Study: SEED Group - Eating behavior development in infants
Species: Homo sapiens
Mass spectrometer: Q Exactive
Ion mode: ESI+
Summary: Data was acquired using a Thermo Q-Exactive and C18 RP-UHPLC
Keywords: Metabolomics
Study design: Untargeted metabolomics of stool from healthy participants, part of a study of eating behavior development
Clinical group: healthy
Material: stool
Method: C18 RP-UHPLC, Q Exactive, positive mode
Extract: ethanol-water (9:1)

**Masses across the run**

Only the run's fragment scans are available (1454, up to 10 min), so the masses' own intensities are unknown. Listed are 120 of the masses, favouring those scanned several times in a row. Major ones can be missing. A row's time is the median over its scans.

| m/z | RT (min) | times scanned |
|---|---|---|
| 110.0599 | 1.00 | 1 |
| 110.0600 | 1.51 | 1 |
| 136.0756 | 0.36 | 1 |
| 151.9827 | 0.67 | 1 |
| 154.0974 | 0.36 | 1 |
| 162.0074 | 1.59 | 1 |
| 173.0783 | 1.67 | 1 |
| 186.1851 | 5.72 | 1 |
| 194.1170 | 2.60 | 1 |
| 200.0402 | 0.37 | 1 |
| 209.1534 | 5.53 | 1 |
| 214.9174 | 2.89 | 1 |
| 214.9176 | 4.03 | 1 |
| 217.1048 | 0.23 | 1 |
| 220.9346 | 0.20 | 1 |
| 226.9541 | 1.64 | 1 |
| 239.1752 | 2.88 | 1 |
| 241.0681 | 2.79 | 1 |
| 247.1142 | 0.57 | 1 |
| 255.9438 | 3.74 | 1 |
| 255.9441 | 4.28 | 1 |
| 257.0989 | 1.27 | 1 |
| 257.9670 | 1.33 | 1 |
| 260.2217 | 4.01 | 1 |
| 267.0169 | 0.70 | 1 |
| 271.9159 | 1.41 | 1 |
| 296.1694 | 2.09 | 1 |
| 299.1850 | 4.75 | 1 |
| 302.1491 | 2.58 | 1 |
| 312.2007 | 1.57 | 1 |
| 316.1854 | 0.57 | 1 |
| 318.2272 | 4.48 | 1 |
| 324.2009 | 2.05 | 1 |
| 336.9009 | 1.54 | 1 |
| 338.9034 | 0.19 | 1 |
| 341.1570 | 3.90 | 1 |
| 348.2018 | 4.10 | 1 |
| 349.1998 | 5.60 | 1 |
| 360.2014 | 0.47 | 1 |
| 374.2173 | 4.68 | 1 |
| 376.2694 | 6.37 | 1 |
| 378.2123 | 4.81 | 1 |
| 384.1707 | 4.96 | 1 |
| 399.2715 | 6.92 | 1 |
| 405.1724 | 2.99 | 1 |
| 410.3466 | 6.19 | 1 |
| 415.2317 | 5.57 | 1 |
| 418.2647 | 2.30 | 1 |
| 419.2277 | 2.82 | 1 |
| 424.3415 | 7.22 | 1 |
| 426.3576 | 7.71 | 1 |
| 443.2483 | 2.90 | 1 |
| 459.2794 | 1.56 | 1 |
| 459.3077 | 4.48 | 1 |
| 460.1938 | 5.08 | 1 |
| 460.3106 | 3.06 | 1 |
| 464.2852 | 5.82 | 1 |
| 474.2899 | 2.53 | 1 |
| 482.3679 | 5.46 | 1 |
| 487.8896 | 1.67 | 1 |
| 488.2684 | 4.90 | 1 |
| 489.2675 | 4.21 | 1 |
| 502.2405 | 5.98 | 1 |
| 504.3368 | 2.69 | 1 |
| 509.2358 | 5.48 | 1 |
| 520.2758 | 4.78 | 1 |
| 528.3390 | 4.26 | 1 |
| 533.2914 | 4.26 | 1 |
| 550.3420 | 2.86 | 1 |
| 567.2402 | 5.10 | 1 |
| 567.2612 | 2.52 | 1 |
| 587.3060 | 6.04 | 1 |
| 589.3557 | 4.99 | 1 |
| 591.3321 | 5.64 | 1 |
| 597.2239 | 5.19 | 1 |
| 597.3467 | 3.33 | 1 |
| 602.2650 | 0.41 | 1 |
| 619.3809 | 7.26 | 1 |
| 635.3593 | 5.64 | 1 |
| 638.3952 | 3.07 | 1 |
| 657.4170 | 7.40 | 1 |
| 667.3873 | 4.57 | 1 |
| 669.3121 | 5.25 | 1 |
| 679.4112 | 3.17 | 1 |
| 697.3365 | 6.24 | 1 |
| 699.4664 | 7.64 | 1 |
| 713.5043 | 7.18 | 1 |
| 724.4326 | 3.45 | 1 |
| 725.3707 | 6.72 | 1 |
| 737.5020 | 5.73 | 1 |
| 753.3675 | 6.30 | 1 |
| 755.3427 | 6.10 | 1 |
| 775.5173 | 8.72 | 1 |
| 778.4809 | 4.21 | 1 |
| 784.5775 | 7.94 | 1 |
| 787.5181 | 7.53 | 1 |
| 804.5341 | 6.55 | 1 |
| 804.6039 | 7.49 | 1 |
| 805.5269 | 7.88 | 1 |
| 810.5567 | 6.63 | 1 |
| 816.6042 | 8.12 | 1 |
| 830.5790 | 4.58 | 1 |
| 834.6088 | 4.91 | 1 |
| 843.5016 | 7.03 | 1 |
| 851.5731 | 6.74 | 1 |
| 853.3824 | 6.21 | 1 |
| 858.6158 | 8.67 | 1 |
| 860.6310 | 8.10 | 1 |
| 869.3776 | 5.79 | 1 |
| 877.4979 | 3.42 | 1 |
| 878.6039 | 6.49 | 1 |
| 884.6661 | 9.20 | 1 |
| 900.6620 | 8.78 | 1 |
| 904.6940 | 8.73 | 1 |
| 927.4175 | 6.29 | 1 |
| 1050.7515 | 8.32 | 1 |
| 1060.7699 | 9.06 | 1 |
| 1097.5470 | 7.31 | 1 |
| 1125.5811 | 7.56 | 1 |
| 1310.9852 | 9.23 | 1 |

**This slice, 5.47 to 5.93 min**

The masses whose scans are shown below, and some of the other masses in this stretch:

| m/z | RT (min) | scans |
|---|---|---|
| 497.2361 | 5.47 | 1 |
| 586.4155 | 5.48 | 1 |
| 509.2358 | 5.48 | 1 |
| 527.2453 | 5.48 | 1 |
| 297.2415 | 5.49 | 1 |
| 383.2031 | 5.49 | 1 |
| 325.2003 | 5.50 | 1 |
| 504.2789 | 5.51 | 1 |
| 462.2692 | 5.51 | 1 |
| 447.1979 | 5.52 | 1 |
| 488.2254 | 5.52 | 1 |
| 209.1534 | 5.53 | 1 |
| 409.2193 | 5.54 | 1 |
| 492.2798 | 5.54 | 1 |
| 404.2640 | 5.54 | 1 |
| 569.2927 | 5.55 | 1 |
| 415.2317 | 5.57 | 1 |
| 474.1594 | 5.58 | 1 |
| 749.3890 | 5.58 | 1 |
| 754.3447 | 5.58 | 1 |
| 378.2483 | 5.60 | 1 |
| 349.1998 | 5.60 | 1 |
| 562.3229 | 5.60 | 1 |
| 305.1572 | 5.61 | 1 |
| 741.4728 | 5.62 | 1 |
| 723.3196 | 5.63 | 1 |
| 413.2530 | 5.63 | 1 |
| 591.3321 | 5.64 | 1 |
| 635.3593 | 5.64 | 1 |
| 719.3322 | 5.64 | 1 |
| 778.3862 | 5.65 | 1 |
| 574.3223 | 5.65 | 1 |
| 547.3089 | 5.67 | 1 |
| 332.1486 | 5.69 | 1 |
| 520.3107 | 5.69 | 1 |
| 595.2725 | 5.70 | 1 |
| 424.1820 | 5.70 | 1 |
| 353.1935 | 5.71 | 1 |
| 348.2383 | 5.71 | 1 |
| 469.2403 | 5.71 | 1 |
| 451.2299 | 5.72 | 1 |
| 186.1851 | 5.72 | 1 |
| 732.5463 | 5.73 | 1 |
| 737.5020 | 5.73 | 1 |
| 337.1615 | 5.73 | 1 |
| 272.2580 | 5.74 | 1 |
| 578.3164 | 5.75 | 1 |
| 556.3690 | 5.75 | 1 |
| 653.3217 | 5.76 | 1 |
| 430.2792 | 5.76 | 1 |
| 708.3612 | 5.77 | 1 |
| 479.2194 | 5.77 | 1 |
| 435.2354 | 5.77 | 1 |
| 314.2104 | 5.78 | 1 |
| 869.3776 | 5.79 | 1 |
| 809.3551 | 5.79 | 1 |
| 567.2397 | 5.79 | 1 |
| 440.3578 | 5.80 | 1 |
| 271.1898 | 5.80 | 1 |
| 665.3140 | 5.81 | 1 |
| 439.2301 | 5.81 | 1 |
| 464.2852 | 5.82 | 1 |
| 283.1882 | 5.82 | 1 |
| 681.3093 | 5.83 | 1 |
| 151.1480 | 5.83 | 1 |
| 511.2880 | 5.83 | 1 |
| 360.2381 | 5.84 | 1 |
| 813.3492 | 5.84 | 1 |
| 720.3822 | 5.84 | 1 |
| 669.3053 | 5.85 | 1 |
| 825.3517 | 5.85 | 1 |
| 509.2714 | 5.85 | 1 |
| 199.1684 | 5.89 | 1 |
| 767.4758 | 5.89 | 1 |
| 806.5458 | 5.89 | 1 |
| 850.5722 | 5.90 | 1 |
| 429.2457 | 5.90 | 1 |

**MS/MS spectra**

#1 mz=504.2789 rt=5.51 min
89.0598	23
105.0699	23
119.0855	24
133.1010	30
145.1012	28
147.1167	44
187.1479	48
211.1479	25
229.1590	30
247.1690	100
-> C24H42NO10+; most likely C24H38O10 as [M+NH4]+. No structure assigned. Confidence 0.99.
Assigned peaks: 247.1690 C16H23O2+; 229.1590 C16H21O+; 211.1479 C16H19+; 187.1479 C14H19+; 147.1167 C11H15+; 145.1012 C11H13+; 119.0855 C9H11+; 105.0699 C8H9+; 89.0598 C4H9O2+

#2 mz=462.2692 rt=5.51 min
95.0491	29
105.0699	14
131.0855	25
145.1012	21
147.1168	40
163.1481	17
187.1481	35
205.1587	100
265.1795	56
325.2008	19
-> C22H40NO9+; most likely C22H36O9 as [M+NH4]+. No structure assigned. Confidence 0.99. Likely class: Carboxylic acids and derivatives.
Assigned peaks: 325.2008 C18H29O5+ (loss of C4H11NO4); 265.1795 C16H25O3+ (loss of C6H15NO6); 205.1587 C14H21O+; 187.1481 C14H19+; 163.1481 C12H19+; 147.1168 C11H15+; 145.1012 C11H13+; 131.0855 C10H11+; 105.0699 C8H9+; 95.0491 C6H7O+

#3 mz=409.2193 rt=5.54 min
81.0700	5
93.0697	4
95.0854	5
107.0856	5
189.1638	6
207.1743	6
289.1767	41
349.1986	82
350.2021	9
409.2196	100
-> C20H34NaO7+; most likely C20H34O7 as [M+Na]+. No structure assigned. Confidence 0.99.
Assigned peaks: 409.2196 precursor; 349.1986 C18H30NaO5+ (loss of C2H4O2); 289.1767 C16H26NaO3+ (loss of C4H8O4); 207.1743 C14H23O+; 189.1638 C14H21+; 107.0856 C8H11+; 95.0854 C7H11+; 93.0697 C7H9+; 81.0700 C6H9+

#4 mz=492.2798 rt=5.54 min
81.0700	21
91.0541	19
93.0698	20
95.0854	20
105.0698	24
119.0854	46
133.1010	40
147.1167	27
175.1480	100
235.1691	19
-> C23H42NO10+; most likely C23H38O10 as [M+NH4]+. No structure assigned. Confidence 0.97. Likely class: Carboxylic acids and derivatives.
Assigned peaks: 235.1691 C15H23O2+; 175.1480 C13H19+; 147.1167 C11H15+; 119.0854 C9H11+; 105.0698 C8H9+; 95.0854 C7H11+; 93.0698 C7H9+; 91.0541 C7H7+; 81.0700 C6H9+

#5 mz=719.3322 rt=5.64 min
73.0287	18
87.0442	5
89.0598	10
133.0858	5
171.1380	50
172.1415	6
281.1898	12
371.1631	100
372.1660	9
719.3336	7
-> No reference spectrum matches. No formula scored well. Fragments with one fitting formula: 89.0598 C4H9O2+, 87.0442 C4H7O2+, 73.0287 C3H5O2+.

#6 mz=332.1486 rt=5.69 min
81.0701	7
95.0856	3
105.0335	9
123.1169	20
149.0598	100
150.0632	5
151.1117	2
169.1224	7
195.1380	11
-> The ion is C18H22NO5+. Confidence 0.95.
Assigned peaks: 195.1380 C12H19O2+ (loss of C6H3NO3); 169.1224 C10H17O2+ (loss of C8H5NO3); 149.0598 C9H9O2+ (loss of C9H13NO3); 123.1169 C9H15+; 105.0335 C7H5O+; 81.0701 C6H9+

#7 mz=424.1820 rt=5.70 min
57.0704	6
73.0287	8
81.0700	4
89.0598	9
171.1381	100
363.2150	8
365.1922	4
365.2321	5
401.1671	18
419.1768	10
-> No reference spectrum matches. No formula scored well. Fragments with one fitting formula: 89.0598 C4H9O2+, 73.0287 C3H5O2+, 57.0704 C4H9+.

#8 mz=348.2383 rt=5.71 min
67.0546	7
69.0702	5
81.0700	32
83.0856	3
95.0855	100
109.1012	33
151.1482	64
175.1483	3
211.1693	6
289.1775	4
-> C17H34NO6+; most likely C17H30O6 as [M+NH4]+. No structure assigned. Confidence 1.00.
Ranked candidates for C17H30O6 [M+NH4]+: (3,7-diacetyloxy-2,8-dimethylnonan-5-yl) acetate, CC(=O)OC(CC(OC(C)=O)C(C)C)CC(OC(C)=O)C(C)C 0.11; 2,2-bis(acetyloxymethyl)nonyl acetate, CCCCCCCC(COC(C)=O)(COC(C)=O)COC(C)=O 0.04; something else 0.85
Assigned peaks: 211.1693 C13H23O2+ (loss of C4H11NO4); 151.1482 C11H19+ (loss of C6H15NO6); 109.1012 C8H13+; 95.0855 C7H11+; 81.0700 C6H9+; 69.0702 C5H9+; 67.0546 C5H7+

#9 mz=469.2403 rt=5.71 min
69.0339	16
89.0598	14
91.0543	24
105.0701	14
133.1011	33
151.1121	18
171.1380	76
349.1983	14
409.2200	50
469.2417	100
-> The ion is C22H38NaO9+. Another ion of the same compound would help confirm this. Confidence 0.95.
Assigned peaks: 469.2417 precursor; 409.2200 C20H34NaO7+ (loss of C2H4O2); 349.1983 C18H30NaO5+ (loss of C4H8O4); 171.1380 C10H19O2+; 151.1121 C10H15O+; 105.0701 C8H9+; 91.0543 C7H7+; 89.0598 C4H9O2+; 69.0339 C4H5O+

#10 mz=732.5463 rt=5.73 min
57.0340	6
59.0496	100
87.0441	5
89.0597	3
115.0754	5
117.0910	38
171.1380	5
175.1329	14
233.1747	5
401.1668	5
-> PPG (12), CC(O)COC(C)COC(C)COC(C)COC(C)COC(C)COC(C)COC(C)COC(C)COC(C)COC(C)COC(C)CO; C36H74O13, [M+NH4]+. No standard was run. Confidence 0.95. Likely class: Organooxygen compounds.
Ranked candidates for C36H74O13 [M+NH4]+: PPG (12), CC(O)COC(C)COC(C)COC(C)COC(C)COC(C)COC(C)COC(C)COC(C)COC(C)COC(C)COC(C)CO 0.95; something else 0.05
Assigned peaks: 401.1668 C15H29O12+; 233.1747 C12H25O4+; 175.1329 C9H19O3+; 171.1380 C10H19O2+; 117.0910 C6H13O2+; 115.0754 C6H11O2+; 87.0441 C4H7O2+; 59.0496 C3H7O+; 57.0340 C3H5O+

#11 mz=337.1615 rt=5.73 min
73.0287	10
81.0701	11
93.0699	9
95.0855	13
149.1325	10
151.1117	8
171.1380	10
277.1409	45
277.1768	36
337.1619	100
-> C16H26NaO6+; most likely C16H26O6 as [M+Na]+. No structure assigned. Confidence 0.94.
Assigned peaks: 337.1619 precursor; 277.1409 C14H22NaO4+ (loss of C2H4O2); 171.1380 C10H19O2+ (loss of C6H7NaO4); 151.1117 C10H15O+ (loss of C6H11NaO5); 149.1325 C11H17+ (loss of C5H9NaO6); 95.0855 C7H11+; 93.0699 C7H9+; 81.0701 C6H9+; 73.0287 C3H5O2+

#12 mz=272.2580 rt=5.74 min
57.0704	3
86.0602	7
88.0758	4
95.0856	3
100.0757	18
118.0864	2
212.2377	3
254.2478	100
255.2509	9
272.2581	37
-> C16H34NO2+; most likely C16H33NO2 as [M+H]+. No structure assigned. Confidence 0.81.
Ranked candidates for C16H33NO2 [M+H]+: CCCCCCCCCCCCN1CCOC(O)C1 (in silico) 0.11; something else 0.89
Assigned peaks: 272.2581 precursor; 254.2478 C16H32NO+ (loss of H2O); 100.0757 C5H10NO+ (loss of C11H24O); 86.0602 C4H8NO+ (loss of C12H26O)

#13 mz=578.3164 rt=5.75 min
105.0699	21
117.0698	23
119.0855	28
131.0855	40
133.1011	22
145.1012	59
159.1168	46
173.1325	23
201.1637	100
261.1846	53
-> C27H48NO12+; most likely C27H44O12 as [M+NH4]+. No structure assigned. Confidence 0.90.
Assigned peaks: 261.1846 C17H25O2+; 201.1637 C15H21+; 173.1325 C13H17+; 159.1168 C12H15+; 145.1012 C11H13+; 131.0855 C10H11+; 119.0855 C9H11+; 117.0698 C9H9+; 105.0699 C8H9+

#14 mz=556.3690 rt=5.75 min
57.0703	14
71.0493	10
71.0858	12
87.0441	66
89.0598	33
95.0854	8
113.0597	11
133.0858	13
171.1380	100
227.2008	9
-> C26H54NO11+; most likely C26H50O11 as [M+NH4]+. No structure assigned. Confidence 0.93.
Ranked candidates for C26H50O11 [M+NH4]+: CCCCCCCC(=O)OCCOCCOCCOCCOCCOCCOCCOCCOC(C)=O 0.10; CCCCC(CC)C(=O)OCCOCCOCCOCCOCCOCCOCCOCCOC(C)=O 0.09; CCCCCCCC(=O)OCCOCCOCCOCCOCCOCCOCCOCCC(=O)OC 0.04; CCCCCCCCCC(=O)OCCOCCOCCOCCOCCOCCOCCOCC(=O)O 0.03; something else 0.74
Assigned peaks: 227.2008 C14H27O2+; 171.1380 C10H19O2+; 113.0597 C6H9O2+; 95.0854 C7H11+; 89.0598 C4H9O2+; 87.0441 C4H7O2+; 71.0858 C5H11+; 71.0493 C4H7O+; 57.0703 C4H9+

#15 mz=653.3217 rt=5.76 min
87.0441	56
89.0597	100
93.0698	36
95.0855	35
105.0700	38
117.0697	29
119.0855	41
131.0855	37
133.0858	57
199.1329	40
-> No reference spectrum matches. No formula scored well. Fragments with one fitting formula: 131.0855 C10H11+, 119.0855 C9H11+, 117.0697 C9H9+, 105.0700 C8H9+, 95.0855 C7H11+, 93.0698 C7H9+, 89.0597 C4H9O2+, 87.0441 C4H7O2+. Possible markers: 89.0597 (polyethylene glycol unit).

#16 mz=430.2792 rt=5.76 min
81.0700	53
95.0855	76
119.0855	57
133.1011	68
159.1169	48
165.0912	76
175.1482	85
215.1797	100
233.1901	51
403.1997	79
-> C22H40NO7+; most likely C22H36O7 as [M+NH4]+. No structure assigned. Confidence 0.97.
Assigned peaks: 233.1901 C16H25O+ (loss of C6H15NO6); 215.1797 C16H23+; 175.1482 C13H19+; 165.0912 C10H13O2+; 159.1169 C12H15+; 119.0855 C9H11+; 95.0855 C7H11+; 81.0700 C6H9+

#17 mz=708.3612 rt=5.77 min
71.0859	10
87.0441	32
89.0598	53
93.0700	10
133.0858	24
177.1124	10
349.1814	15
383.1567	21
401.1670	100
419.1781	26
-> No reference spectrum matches. Formula candidates: C36H54NO13+ 0.12. Fragments with one fitting formula: 93.0700 C7H9+, 89.0598 C4H9O2+, 87.0441 C4H7O2+, 71.0859 C5H11+. Possible markers: 89.0598 (polyethylene glycol unit).

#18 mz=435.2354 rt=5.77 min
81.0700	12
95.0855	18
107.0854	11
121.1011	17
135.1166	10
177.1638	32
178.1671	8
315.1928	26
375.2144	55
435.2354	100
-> Comes out with scan 16, and together they fit one molecule, C22H36O7, as [M+NH4]+ there and [M+Na]+ here. So this ion is probably C22H36NaO7+.
Assigned peaks: 435.2354 precursor; 375.2144 C20H32NaO5+ (loss of C2H4O2); 315.1928 C18H28NaO3+ (loss of C4H8O4); 177.1638 C13H21+; 135.1166 C10H15+; 121.1011 C9H13+; 107.0854 C8H11+; 95.0855 C7H11+; 81.0700 C6H9+

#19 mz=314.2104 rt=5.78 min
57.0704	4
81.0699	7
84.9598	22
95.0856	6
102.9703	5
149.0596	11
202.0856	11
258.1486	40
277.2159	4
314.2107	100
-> Ion formula probably C20H28NO2+. Another ion of the same compound would help confirm this. Confidence 0.70.
Assigned peaks: 314.2107 precursor; 258.1486 C16H20NO2+ (loss of C4H8); 202.0856 C12H12NO2+ (loss of C8H16); 149.0596 C9H9O2+ (loss of C11H19N); 95.0856 C7H11+; 81.0699 C6H9+; 57.0704 C4H9+

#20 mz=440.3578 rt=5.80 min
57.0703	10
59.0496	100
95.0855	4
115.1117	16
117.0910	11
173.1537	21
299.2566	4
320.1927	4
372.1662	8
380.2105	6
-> C22H50NO7+; most likely C22H46O7 as [M+NH4]+. No structure assigned. Confidence 0.92. Likely class: Organooxygen compounds.
Ranked candidates for C22H46O7 [M+NH4]+: CCCCOCC(C)OCC(C)OCC(C)OCC(C)OCC(C)OCC(C)O 0.29; CCCCOC(C)COC(C)COC(C)COC(C)COC(C)COC(C)CO 0.18; CC(C)COC(C)COC(C)COC(C)COC(C)COC(C)COC(C)CO 0.04; something else 0.49
Assigned peaks: 173.1537 C10H21O2+; 117.0910 C6H13O2+; 115.1117 C7H15O+; 59.0496 C3H7O+; 57.0703 C4H9+

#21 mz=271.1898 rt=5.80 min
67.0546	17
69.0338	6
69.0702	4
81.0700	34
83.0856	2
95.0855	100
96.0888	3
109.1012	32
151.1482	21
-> C15H27O4+; most likely C15H26O4 as [M+H]+. No structure assigned. Confidence 0.90.
Assigned peaks: 151.1482 C11H19+ (loss of C4H8O4); 109.1012 C8H13+ (loss of C7H14O4); 95.0855 C7H11+ (loss of C8H16O4); 81.0700 C6H9+ (loss of C9H18O4); 69.0338 C4H5O+; 67.0546 C5H7+

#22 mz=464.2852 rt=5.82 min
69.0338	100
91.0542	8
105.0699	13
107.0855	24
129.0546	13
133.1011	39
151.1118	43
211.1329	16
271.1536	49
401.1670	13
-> C22H42NO9+; most likely C22H38O9 as [M+NH4]+. No structure assigned. Confidence 0.99.
Assigned peaks: 271.1536 C14H23O5+ (loss of C8H19NO4); 211.1329 C12H19O3+; 151.1118 C10H15O+; 129.0546 C6H9O3+; 107.0855 C8H11+; 105.0699 C8H9+; 91.0542 C7H7+; 69.0338 C4H5O+

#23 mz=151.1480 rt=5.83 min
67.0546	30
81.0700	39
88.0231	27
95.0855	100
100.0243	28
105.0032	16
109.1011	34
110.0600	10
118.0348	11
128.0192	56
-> The ion is C11H19+. Confidence 1.00.
Assigned peaks: 109.1011 C8H13+ (loss of C3H6); 95.0855 C7H11+ (loss of C4H8); 81.0700 C6H9+ (loss of C5H10); 67.0546 C5H7+ (loss of C6H12)

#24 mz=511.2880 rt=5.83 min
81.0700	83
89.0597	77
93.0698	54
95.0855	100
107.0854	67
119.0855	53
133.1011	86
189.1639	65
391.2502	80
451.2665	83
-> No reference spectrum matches. No formula scored well. Losses from the precursor: C2H4O2 to 451.2665. Fragments with one fitting formula: 119.0855 C9H11+, 107.0854 C8H11+, 95.0855 C7H11+, 93.0698 C7H9+, 89.0597 C4H9O2+, 81.0700 C6H9+. Possible markers: 89.0597 (polyethylene glycol unit).

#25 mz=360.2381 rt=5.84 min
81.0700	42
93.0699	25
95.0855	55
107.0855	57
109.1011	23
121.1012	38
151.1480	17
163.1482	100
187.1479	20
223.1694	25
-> C18H34NO6+; most likely C18H30O6 as [M+NH4]+. No structure assigned. Confidence 0.99.
Assigned peaks: 223.1694 C14H23O2+ (loss of C4H11NO4); 187.1479 C14H19+; 163.1482 C12H19+ (loss of C6H15NO6); 151.1480 C11H19+; 121.1012 C9H13+; 109.1011 C8H13+; 107.0855 C8H11+; 95.0855 C7H11+; 93.0699 C7H9+; 81.0700 C6H9+

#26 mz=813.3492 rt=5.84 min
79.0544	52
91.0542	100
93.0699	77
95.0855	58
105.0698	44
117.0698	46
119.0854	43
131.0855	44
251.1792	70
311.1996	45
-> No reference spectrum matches. No formula scored well. Fragments with one fitting formula: 131.0855 C10H11+, 119.0854 C9H11+, 117.0698 C9H9+, 105.0698 C8H9+, 95.0855 C7H11+, 93.0699 C7H9+, 91.0542 C7H7+, 79.0544 C6H7+. Possible markers: 91.0542 (benzyl or tropylium).

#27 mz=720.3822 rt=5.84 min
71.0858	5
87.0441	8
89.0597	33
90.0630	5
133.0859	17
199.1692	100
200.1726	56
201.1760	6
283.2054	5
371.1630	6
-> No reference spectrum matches. No formula scored well. Fragments with one fitting formula: 89.0597 C4H9O2+, 87.0441 C4H7O2+. Possible markers: 89.0597 (polyethylene glycol unit).

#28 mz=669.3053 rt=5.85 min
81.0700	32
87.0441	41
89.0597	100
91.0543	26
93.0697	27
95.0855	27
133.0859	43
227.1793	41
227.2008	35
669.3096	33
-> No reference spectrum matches. Formula candidates: C40H45O9+ 0.32. Fragments with one fitting formula: 95.0855 C7H11+, 93.0697 C7H9+, 91.0543 C7H7+, 89.0597 C4H9O2+, 87.0441 C4H7O2+, 81.0700 C6H9+. Possible markers: 91.0543 (benzyl or tropylium), 89.0597 (polyethylene glycol unit).

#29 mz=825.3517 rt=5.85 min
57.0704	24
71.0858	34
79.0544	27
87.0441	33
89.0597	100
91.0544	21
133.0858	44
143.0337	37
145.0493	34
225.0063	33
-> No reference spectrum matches. No formula scored well. Fragments with one fitting formula: 91.0544 C7H7+, 89.0597 C4H9O2+, 87.0441 C4H7O2+, 79.0544 C6H7+, 71.0858 C5H11+, 57.0704 C4H9+. Possible markers: 91.0544 (benzyl or tropylium), 89.0597 (polyethylene glycol unit).

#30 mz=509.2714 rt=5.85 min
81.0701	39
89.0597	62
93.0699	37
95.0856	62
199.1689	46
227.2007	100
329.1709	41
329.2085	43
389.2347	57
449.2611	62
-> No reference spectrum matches. No formula scored well. Losses from the precursor: C6H12O6 to 329.2085. Fragments with one fitting formula: 95.0856 C7H11+, 93.0699 C7H9+, 89.0597 C4H9O2+, 81.0701 C6H9+. Possible markers: 89.0597 (polyethylene glycol unit).

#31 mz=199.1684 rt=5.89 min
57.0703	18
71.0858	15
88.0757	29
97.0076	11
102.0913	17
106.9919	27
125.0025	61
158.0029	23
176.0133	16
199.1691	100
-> The ion is C12H23O2+. Possibly formed in the source. Much of the strong signal is not assigned to this ion.

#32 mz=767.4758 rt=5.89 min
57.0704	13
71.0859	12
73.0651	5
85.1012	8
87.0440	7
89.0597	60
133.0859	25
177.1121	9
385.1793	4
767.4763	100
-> C36H72NaO15+; most likely C36H72O15 as [M+Na]+. No structure assigned. A better scan would help confirm this. Confidence 0.75.
Ranked candidates for C36H72O15 [M+Na]+: CCCCCCCCCC(=O)OCCOCCOCCOCCOCCOCCOCCOCCOCCOCCOCCOCCOCCO 0.38; something else 0.62
Assigned peaks: 767.4763 precursor; 177.1121 C8H17O4+; 89.0597 C4H9O2+; 87.0440 C4H7O2+; 85.1012 C6H13+; 73.0651 C4H9O+; 71.0859 C5H11+; 57.0704 C4H9+

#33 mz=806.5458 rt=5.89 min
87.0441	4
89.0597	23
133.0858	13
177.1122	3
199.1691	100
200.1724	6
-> [M+NH4]+ of C38H76O16, probably CCCCCCCCCC(=O)OCCOCCOCCOCCOCCOCCOCCOCCOCCOCCOCCOCCOCCOCCO. Confidence 0.73. Likely class: Fatty Acyls.
Ranked candidates for C38H76O16 [M+NH4]+: CCCCCCCCCC(=O)OCCOCCOCCOCCOCCOCCOCCOCCOCCOCCOCCOCCOCCOCCO 0.73; something else 0.27
Assigned peaks: 199.1691 C12H23O2+ (*CCOC(=O)CCCCCCCCC); 89.0597 C4H9O2+ (*CCOCCO)

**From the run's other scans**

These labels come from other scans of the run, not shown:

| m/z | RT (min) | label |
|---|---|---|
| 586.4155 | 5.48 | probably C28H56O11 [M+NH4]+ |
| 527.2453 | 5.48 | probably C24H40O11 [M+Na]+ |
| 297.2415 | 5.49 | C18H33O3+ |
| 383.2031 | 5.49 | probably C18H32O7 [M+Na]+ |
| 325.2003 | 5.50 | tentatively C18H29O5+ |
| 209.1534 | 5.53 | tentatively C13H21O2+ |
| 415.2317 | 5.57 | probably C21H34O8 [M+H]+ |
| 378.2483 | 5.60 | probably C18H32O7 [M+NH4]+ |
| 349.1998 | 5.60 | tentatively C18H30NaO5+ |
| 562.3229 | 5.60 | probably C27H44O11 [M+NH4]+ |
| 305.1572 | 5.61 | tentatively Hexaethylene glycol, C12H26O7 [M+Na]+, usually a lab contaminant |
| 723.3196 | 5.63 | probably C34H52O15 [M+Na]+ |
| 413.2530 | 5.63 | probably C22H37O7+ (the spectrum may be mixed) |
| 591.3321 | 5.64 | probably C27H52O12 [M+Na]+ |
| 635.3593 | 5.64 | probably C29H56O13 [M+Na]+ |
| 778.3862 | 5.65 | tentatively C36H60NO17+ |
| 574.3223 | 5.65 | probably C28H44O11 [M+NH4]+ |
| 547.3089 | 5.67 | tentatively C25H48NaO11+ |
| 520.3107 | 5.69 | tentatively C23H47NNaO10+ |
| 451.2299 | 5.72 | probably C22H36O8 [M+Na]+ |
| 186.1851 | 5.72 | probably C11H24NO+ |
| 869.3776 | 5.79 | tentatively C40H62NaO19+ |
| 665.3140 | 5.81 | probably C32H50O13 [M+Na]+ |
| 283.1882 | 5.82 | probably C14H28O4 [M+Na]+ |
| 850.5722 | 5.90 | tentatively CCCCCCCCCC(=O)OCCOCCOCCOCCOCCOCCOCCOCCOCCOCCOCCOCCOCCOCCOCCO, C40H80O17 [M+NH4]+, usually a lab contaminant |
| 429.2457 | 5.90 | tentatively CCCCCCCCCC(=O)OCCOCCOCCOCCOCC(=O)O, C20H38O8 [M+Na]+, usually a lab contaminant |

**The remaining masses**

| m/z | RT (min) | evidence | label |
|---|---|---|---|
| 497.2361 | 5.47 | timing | probably [M+Na]+ of the molecule that gives 492.2798 (C23H38O10) |
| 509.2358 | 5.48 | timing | probably [M+Na]+ of the molecule that gives 504.2789 (C24H38O10) |
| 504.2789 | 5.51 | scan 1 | probably C24H38O10 [M+NH4]+ |
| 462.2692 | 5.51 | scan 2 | probably C22H36O9 [M+NH4]+ |
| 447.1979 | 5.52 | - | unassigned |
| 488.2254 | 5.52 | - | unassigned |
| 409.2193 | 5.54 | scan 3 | probably C20H34O7 [M+Na]+ |
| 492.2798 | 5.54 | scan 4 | probably C23H38O10 [M+NH4]+ |
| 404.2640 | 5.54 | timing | probably [M+NH4]+ of the molecule that gives 409.2193 (C20H34O7) |
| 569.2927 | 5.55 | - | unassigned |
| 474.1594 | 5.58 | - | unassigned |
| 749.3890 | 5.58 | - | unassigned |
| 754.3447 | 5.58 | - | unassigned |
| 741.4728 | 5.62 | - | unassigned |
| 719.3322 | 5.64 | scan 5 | unassigned |
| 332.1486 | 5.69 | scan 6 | C18H22NO5+ |
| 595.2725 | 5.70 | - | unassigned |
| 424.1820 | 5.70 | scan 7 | unassigned |
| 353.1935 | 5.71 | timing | probably [M+Na]+ of the molecule that gives 348.2383 (C17H30O6) |
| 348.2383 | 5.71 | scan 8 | probably C17H30O6 [M+NH4]+ |
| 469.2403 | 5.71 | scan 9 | probably C22H38NaO9+ |
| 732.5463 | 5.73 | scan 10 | PPG (12), C36H74O13 [M+NH4]+, usually a lab contaminant |
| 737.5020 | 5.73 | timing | probably [M+Na]+ of the molecule that gives 732.5463 (PPG (12)), usually a lab contaminant |
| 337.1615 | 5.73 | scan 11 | probably C16H26O6 [M+Na]+ |
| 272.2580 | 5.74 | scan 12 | probably C16H33NO2 [M+H]+ |
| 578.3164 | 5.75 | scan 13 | probably C27H44O12 [M+NH4]+ |
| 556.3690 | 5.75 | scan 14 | probably C26H50O11 [M+NH4]+ |
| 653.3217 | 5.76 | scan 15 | unassigned |
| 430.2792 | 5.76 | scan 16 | probably C22H36O7 [M+NH4]+ |
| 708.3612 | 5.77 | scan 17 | unassigned |
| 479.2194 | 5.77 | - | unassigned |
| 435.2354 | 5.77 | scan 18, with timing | probably [M+Na]+ of the molecule that gives 430.2792 (C22H36O7) |
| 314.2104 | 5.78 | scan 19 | tentatively C20H28NO2+ |
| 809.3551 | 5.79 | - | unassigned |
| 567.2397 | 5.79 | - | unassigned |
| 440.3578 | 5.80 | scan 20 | probably C22H46O7 [M+NH4]+, in a PEG-type series, so probably a contaminant |
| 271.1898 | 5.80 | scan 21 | probably C15H26O4 [M+H]+ |
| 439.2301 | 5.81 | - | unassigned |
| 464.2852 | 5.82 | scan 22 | probably C22H38O9 [M+NH4]+ |
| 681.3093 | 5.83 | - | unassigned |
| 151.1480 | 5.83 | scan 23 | C11H19+ |
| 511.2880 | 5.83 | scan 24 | unassigned |
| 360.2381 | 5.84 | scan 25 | probably C18H30O6 [M+NH4]+ |
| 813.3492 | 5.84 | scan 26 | unassigned |
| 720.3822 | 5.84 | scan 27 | unassigned |
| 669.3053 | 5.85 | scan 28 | unassigned |
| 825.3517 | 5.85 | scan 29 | unassigned |
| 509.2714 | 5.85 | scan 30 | unassigned |
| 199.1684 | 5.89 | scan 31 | probably C12H23O2+ (the spectrum may be mixed) |
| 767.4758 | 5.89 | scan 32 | probably C36H72O15 [M+Na]+ |
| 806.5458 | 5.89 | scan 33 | likely CCCCCCCCCC(=O)OCCOCCOCCOCCOCCOCCOCCOCCOCCOCCOCCOCCOCCOCCO, C38H76O16 [M+NH4]+, usually a lab contaminant |

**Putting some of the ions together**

- At 5.51 min, 2 masses probably come from one molecule, C24H38O10: 504.2789 [M+NH4]+ and 509.2358 [M+Na]+.
- At 5.54 min, 2 masses probably come from one molecule, C20H34O7: 409.2193 [M+Na]+ and 404.2640 [M+NH4]+.
- At 5.54 min, 2 masses probably come from one molecule, C23H38O10: 492.2798 [M+NH4]+ and 497.2361 [M+Na]+.
- At 5.71 min, 2 masses probably come from one molecule, C17H30O6: 348.2383 [M+NH4]+ and 353.1935 [M+Na]+.
- At 5.73 min, 2 masses probably come from one molecule, PPG (12) (C36H74O13), usually a lab contaminant: 732.5463 [M+NH4]+ and 737.5020 [M+Na]+.
- At 5.76 min, 2 masses probably come from one molecule, C22H36O7: 430.2792 [M+NH4]+ and 435.2354 [M+Na]+.